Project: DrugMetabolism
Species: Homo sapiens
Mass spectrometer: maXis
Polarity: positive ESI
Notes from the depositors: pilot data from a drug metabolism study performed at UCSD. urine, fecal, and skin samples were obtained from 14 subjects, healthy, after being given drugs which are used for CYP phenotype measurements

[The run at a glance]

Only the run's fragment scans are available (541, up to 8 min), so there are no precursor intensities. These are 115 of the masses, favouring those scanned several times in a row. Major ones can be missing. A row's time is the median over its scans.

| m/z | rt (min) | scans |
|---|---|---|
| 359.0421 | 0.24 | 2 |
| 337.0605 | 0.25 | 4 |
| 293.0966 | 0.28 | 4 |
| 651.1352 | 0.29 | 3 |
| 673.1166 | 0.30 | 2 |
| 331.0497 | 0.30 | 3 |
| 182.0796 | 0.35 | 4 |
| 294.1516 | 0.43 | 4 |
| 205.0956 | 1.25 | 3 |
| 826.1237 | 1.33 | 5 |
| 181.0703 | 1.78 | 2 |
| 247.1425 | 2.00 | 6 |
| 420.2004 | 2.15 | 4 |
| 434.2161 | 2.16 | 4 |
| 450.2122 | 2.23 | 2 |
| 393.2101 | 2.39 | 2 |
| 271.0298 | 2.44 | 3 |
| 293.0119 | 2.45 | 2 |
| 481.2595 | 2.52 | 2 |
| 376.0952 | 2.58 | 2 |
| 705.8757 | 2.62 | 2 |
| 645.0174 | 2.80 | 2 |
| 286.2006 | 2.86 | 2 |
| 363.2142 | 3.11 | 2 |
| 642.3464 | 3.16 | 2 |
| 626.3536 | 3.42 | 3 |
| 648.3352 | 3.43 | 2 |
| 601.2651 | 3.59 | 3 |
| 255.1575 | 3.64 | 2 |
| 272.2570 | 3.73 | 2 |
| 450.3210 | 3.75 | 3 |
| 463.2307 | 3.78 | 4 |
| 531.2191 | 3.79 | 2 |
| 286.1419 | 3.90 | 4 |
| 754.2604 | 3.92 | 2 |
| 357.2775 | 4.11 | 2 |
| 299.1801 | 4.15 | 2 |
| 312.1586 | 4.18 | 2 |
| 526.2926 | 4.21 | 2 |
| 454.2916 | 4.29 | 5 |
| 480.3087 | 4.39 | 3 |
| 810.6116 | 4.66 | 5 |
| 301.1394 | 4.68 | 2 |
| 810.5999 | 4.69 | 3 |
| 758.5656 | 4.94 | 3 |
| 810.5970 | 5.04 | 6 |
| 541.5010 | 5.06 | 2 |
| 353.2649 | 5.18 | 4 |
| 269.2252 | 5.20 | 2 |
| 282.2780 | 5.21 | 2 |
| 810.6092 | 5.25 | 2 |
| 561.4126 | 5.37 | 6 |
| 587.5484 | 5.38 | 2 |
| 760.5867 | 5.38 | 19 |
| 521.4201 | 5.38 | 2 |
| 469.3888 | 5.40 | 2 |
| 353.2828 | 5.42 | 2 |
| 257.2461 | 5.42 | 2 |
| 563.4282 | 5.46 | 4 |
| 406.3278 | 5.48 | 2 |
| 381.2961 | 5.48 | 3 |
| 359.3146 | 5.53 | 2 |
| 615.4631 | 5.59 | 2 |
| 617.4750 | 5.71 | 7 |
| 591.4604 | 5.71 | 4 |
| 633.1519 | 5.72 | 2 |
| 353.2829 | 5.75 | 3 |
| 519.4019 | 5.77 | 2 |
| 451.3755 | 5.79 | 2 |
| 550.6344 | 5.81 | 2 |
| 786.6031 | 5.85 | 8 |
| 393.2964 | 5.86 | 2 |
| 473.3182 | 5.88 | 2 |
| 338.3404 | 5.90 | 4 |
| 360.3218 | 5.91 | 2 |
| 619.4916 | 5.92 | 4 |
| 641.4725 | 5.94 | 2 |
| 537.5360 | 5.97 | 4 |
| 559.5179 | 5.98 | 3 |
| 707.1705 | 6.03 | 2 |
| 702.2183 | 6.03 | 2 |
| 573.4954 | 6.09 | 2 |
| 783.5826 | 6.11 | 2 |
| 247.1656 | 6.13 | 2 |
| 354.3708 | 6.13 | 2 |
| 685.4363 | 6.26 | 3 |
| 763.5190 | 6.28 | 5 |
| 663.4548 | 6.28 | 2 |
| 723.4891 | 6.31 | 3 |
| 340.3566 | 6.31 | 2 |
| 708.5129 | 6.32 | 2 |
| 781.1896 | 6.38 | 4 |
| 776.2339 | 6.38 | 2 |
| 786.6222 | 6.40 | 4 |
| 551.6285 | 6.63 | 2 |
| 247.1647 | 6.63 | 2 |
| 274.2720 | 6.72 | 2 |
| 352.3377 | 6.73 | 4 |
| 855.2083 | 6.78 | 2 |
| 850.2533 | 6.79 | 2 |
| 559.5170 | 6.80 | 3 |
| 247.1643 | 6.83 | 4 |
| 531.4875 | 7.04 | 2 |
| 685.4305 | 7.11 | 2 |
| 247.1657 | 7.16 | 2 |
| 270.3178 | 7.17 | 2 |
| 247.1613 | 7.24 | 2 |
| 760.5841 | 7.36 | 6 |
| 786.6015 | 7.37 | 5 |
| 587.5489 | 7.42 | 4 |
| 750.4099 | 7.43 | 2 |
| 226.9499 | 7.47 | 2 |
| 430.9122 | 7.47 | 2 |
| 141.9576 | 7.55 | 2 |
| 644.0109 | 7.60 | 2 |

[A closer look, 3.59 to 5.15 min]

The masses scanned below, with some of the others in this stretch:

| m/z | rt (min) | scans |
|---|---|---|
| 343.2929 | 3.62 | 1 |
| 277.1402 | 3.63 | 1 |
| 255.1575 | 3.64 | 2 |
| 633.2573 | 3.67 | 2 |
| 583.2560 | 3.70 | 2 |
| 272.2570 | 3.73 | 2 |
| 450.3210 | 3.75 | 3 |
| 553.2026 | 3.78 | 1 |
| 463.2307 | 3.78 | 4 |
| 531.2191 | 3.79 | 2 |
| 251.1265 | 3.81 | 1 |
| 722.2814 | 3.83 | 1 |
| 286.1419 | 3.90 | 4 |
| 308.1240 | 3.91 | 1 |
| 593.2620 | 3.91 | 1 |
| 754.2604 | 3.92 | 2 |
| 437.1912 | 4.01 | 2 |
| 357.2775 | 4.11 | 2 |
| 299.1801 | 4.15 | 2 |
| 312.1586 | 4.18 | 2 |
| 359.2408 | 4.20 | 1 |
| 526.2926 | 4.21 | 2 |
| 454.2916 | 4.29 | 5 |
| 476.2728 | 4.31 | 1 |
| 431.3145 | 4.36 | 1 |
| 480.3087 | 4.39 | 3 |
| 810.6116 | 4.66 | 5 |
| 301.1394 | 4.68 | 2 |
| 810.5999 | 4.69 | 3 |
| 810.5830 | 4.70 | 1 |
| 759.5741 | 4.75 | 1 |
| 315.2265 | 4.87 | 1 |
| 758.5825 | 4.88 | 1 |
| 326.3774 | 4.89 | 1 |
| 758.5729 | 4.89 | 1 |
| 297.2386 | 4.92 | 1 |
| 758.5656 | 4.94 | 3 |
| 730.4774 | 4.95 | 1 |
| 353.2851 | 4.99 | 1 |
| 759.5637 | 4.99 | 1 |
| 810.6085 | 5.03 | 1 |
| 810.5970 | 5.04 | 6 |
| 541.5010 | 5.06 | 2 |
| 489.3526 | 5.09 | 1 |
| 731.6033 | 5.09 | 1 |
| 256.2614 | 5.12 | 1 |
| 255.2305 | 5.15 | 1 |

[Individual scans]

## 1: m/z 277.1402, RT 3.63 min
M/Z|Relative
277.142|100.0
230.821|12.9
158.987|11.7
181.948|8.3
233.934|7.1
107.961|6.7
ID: Ion formula probably C16H21O4+. This scan alone may not settle the call.

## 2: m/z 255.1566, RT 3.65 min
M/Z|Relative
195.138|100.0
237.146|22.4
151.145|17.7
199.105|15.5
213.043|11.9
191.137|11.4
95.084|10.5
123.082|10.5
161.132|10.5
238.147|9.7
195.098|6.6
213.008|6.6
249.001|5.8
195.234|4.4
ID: Ion formula probably C12H24NaO4+.
Annotated peaks: 237.146 = C12H22NaO3+ (loss of H2O) | 195.138 = C12H19O2+ | 195.098 = C9H16NaO3+ (loss of C3H8O) | 161.132 = C12H17+ | 95.084 = C7H11+

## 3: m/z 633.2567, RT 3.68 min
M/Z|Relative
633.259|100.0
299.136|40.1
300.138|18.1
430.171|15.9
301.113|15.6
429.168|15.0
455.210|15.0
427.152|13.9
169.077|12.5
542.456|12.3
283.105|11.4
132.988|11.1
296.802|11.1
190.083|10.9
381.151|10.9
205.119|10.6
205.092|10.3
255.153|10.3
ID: Precursor loses C8H13NO5 to 430.171. Candidate ion formulas, none certain: C38H37N2O7+, score 0.09. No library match.

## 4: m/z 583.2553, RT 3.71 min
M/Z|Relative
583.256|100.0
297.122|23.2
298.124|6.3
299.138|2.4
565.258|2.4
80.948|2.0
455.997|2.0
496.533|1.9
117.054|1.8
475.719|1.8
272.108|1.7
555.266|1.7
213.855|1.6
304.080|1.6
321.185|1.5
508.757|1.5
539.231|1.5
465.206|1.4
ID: Ion formula probably C33H35N4O6+.
Annotated peaks: 583.256 = C33H35N4O6+ precursor | 539.231 = C31H31N4O5+ (loss of C2H4O) | 321.185 = C22H25O2+ | 304.080 = C15H14NO6+ | 297.122 = C17H17N2O3+ | 272.108 = C19H14NO+ | 117.054 = C5H9O3+

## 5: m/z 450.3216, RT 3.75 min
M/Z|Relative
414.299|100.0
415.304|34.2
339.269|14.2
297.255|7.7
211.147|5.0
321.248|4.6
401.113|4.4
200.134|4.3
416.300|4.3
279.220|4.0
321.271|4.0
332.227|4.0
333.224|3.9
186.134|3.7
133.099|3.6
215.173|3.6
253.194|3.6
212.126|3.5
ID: Likely formula C26H43NO5 ([M+H]+, ion C26H44NO5+).
Annotated peaks: 414.299 = C26H40NO3+ (loss of 2 H2O) | 339.269 = C24H35O+ | 297.255 = C22H33+ (loss of C4H11NO5) | 211.147 = C16H19+

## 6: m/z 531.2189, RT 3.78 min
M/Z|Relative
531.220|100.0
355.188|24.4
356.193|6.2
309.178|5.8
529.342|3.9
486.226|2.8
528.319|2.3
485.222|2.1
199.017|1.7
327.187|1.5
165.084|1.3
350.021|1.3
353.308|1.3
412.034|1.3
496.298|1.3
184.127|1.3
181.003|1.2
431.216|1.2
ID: Ion formula probably C26H36NaO10+.
Annotated peaks: 531.220 = C26H36NaO10+ precursor | 327.187 = C19H28NaO3+ | 309.178 = C19H26NaO2+

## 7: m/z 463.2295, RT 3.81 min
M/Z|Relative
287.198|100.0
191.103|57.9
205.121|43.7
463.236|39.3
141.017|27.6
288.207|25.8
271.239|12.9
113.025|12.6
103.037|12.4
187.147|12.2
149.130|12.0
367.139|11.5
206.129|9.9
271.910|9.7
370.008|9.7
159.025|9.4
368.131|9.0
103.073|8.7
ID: Composition C25H35O8+; not identified further. This scan alone may not settle the call.
Annotated peaks: 367.139 = C18H23O8+ (loss of C7H12) | 287.198 = C19H27O2+ (loss of C6H8O6) | 271.239 = C20H31+ (loss of C5H4O8) | 205.121 = C13H17O2+ | 187.147 = C14H19+ | 149.130 = C11H17+ | 141.017 = C6H5O4+ | 103.073 = C5H11O2+ | 103.037 = C4H7O3+

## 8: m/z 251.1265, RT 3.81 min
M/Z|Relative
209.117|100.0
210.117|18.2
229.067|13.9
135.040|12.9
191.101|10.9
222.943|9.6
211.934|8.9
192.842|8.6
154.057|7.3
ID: Composition C14H19O4+; not identified further. This scan alone may not settle the call.
Annotated peaks: 209.117 = C12H17O3+ (loss of C2H2O)
Candidates for C14H20O5 [M+H-H2O]+, with the chance of each: CCCCCc1oc(CCC(=O)O)c(C(=O)O)c1C, p=23% | something else, p=77%

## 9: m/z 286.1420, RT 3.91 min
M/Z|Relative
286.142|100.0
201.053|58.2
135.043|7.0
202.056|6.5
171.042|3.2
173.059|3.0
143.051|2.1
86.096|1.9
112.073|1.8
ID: Level 2: Piperine | C17H19NO3 | [M+H]+ | C(=O)(C=CC=Cc1ccc2c(c1)OCO2)N1CCCCC1.
Annotated peaks: 286.142 = C17H20NO3+ precursor | 201.053 = C12H9O3+ (piece *C(=O)C=CC=Cc1ccc2c(c1)OCO2) | 173.059 = C11H9O2+ (piece *C=CC=Cc1ccc2c(c1)OCO2) | 171.042 = C11H7O2+ (loss of C6H13NO) | 135.043 = C8H7O2+ (loss of C9H13NO) | 112.073 = C6H10NO+ (piece *C(=O)N1CCCCC1) | 86.096 = C5H12N+ (piece *N1CCCCC1)

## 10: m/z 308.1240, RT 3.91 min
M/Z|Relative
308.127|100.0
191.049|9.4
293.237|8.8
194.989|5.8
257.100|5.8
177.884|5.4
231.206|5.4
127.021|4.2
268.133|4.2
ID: Elutes with scan 9, and the two masses fit one molecule, C17H19NO3, as [M+H]+ there and [M+Na]+ here. That would make the ion C17H19NNaO3+.

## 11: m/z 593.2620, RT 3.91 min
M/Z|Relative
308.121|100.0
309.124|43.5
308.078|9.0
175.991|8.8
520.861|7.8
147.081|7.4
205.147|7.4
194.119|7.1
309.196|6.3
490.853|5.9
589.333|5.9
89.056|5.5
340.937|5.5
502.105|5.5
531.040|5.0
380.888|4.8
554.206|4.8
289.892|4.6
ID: Appears at about the same time as scan 9, and the two masses fit one molecule, C17H19NO3, as [M+H]+ there and [2M+Na]+ here. That would make the ion C34H38N2NaO6+.
Annotated peaks: 309.196 = C20H25N2O+

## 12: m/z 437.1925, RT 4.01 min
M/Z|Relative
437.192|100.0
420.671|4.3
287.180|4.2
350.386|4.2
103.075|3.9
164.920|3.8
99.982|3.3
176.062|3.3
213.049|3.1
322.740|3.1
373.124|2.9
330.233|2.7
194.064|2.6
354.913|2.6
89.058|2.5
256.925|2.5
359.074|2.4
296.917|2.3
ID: Ion formula probably C24H30NaO6+. This ion alone may not settle the call.

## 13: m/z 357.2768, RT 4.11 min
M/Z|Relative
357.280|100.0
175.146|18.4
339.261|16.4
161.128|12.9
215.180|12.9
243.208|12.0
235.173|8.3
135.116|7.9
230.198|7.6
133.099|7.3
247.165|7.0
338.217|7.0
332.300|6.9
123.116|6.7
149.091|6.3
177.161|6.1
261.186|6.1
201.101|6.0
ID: Ion formula probably C24H37O2+.

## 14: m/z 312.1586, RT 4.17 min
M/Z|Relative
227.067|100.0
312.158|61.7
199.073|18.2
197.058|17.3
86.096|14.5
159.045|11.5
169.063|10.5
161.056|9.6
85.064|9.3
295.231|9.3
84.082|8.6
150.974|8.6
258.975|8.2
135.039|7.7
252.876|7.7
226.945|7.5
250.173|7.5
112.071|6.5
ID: [M+H]+ of C19H21NO3; best candidate, uncertain: Piperettine, O=C(C=CC=CC=Cc1ccc2c(c1)OCO2)N1CCCCC1.
Annotated peaks: 312.158 = C19H22NO3+ precursor | 227.067 = C14H11O3+ (loss of C5H11N) | 199.073 = C13H11O2+ (loss of C6H11NO) | 197.058 = C13H9O2+ (loss of C6H13NO) | 169.063 = C12H9O+ (loss of C7H13NO2) | 86.096 = C5H12N+ | 85.064 = C5H9O+ | 84.082 = C5H10N+
Candidates for C19H21NO3 [M+H]+, with the chance of each: Piperettine, O=C(C=CC=CC=Cc1ccc2c(c1)OCO2)N1CCCCC1, p=59% | something else, p=41%

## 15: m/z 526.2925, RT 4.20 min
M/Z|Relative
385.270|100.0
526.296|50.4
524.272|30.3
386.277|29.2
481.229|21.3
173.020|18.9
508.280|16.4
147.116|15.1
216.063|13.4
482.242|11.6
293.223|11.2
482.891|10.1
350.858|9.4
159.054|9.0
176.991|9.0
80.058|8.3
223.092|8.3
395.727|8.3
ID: Precursor loses H2O to 508.280, C2H7N to 481.229, C2H8NO4P to 385.270. Candidate ion formulas, none certain: C25H46NNaO7P+, score 0.08. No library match.

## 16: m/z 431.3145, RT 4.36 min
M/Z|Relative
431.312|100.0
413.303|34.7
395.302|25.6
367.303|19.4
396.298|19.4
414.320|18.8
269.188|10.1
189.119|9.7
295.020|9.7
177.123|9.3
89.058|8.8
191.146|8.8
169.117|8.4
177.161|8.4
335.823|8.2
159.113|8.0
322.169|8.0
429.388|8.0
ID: Ion formula probably C27H43O4+.

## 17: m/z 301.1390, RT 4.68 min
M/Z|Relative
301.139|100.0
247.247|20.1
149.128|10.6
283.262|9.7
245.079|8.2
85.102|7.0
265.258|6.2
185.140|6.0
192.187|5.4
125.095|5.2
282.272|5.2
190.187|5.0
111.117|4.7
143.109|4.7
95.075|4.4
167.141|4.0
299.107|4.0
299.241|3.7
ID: Ion formula probably C16H22NaO4+. This scan alone may not settle the call.

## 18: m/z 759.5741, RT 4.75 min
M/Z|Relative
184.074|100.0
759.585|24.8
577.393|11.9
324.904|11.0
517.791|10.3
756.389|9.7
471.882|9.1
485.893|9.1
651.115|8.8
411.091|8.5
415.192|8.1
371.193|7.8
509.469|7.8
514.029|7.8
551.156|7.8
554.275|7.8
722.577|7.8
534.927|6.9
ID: A weak lead: PC 34:2, C42H80NO8P, [M+H]+. What was isolated is the M+1 isotope of that ion.

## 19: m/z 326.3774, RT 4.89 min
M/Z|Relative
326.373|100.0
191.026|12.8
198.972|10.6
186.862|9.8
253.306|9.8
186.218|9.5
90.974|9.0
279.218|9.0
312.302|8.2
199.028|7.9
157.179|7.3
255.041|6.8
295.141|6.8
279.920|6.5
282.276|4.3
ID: Ion formula probably C22H48N+. This scan alone may not settle the call.

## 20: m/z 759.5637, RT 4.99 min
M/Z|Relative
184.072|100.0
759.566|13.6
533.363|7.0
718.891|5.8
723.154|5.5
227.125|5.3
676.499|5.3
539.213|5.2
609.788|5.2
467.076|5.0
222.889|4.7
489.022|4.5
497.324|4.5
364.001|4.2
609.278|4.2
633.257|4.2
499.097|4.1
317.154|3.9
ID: Ion formula probably C41H80N2O8P+.
Annotated peaks: 759.566 = C41H80N2O8P+ precursor | 676.499 = C40H71NO5P+ | 533.363 = C27H54N2O6P+ | 497.324 = C24H50O8P+ | 184.072 = C5H15NO4P+

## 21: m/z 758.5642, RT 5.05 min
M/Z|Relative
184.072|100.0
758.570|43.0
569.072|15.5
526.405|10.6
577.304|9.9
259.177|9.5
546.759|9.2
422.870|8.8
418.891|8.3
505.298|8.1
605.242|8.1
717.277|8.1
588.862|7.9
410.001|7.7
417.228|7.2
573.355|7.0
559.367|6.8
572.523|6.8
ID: Likely formula C42H80NO8P ([M+H]+, ion C42H81NO8P+).
Annotated peaks: 758.570 = C42H81NO8P+ precursor | 573.355 = C30H54O8P+ (loss of C12H27N) | 559.367 = C30H56O7P+ (loss of C12H25NO) | 184.072 = C5H15NO4P+

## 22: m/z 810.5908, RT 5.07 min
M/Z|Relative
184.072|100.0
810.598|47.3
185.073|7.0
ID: Likely formula C46H84NO8P ([M+H]+, ion C46H85NO8P+). This scan alone may not settle the call.
Annotated peaks: 810.598 = C46H85NO8P+ precursor | 184.072 = C5H15NO4P+

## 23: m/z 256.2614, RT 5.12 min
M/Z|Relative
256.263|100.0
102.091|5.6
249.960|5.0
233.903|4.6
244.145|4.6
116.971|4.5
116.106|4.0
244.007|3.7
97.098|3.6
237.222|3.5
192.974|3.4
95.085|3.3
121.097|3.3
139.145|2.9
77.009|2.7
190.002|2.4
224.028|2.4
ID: Ion formula probably C16H34NO+. This scan alone may not settle the call.

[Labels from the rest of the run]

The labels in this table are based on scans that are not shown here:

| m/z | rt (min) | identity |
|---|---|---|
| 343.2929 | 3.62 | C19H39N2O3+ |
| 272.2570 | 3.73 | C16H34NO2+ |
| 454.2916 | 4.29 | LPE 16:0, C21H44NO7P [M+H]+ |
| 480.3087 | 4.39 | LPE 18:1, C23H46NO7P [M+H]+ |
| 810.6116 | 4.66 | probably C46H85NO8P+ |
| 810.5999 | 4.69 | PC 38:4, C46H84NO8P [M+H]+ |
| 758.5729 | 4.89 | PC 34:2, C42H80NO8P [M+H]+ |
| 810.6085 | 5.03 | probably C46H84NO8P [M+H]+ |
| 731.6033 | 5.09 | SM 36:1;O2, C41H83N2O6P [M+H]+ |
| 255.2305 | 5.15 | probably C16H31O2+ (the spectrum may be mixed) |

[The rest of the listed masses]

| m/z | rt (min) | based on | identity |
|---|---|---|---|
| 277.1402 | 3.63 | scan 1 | tentatively C16H21O4+ |
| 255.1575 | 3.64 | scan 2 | tentatively C12H24NaO4+ |
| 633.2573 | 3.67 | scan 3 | unlabelled |
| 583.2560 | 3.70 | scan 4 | tentatively C33H35N4O6+ |
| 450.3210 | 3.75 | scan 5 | probably C26H43NO5 [M+H]+ |
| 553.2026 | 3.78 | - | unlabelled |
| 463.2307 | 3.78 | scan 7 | probably C25H35O8+ |
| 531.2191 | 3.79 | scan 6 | tentatively C26H36NaO10+ |
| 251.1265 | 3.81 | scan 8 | probably C14H19O4+ |
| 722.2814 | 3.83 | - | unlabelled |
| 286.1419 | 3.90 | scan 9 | putatively Piperine, C17H19NO3 [M+H]+ |
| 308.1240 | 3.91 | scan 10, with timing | probably [M+Na]+ of the molecule that gives 286.1419 (putatively Piperine) |
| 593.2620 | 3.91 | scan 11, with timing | probably [2M+Na]+ of the molecule that gives 286.1419 (putatively Piperine) |
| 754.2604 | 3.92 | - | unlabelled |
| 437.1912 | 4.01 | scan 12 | tentatively C24H30NaO6+ |
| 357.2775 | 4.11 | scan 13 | tentatively C24H37O2+ |
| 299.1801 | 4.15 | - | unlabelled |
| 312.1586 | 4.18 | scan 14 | tentatively Piperettine, C19H21NO3 [M+H]+ |
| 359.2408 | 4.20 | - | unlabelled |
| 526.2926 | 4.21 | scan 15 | unlabelled |
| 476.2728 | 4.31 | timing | probably [M+Na]+ of the molecule that gives 454.2916 (LPE 16:0) |
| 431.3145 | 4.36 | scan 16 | tentatively C27H43O4+ |
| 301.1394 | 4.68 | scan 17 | tentatively C16H22NaO4+ |
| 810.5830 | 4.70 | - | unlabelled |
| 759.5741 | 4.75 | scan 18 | perhaps an isotope peak of C42H81NO8P+ |
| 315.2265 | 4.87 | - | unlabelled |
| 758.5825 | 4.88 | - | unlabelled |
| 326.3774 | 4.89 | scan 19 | tentatively C22H48N+ |
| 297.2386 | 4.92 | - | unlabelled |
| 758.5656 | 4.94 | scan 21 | probably C42H80NO8P [M+H]+ |
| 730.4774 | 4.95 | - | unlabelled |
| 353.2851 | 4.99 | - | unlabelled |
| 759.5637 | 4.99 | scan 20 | tentatively C41H80N2O8P+ |
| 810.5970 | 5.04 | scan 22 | probably C46H84NO8P [M+H]+ |
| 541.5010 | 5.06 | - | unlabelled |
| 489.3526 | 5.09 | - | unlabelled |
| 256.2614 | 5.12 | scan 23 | tentatively C16H34NO+ |

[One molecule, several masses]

- At 3.90 min, 3 masses probably come from one molecule, putatively Piperine (C17H19NO3): 286.1419 [M+H]+, 308.1240 [M+Na]+ and 593.2620 [2M+Na]+.
- At 4.29 min, 2 masses probably come from one molecule, LPE 16:0 (C21H44NO7P): 454.2916 [M+H]+ and 476.2728 [M+Na]+.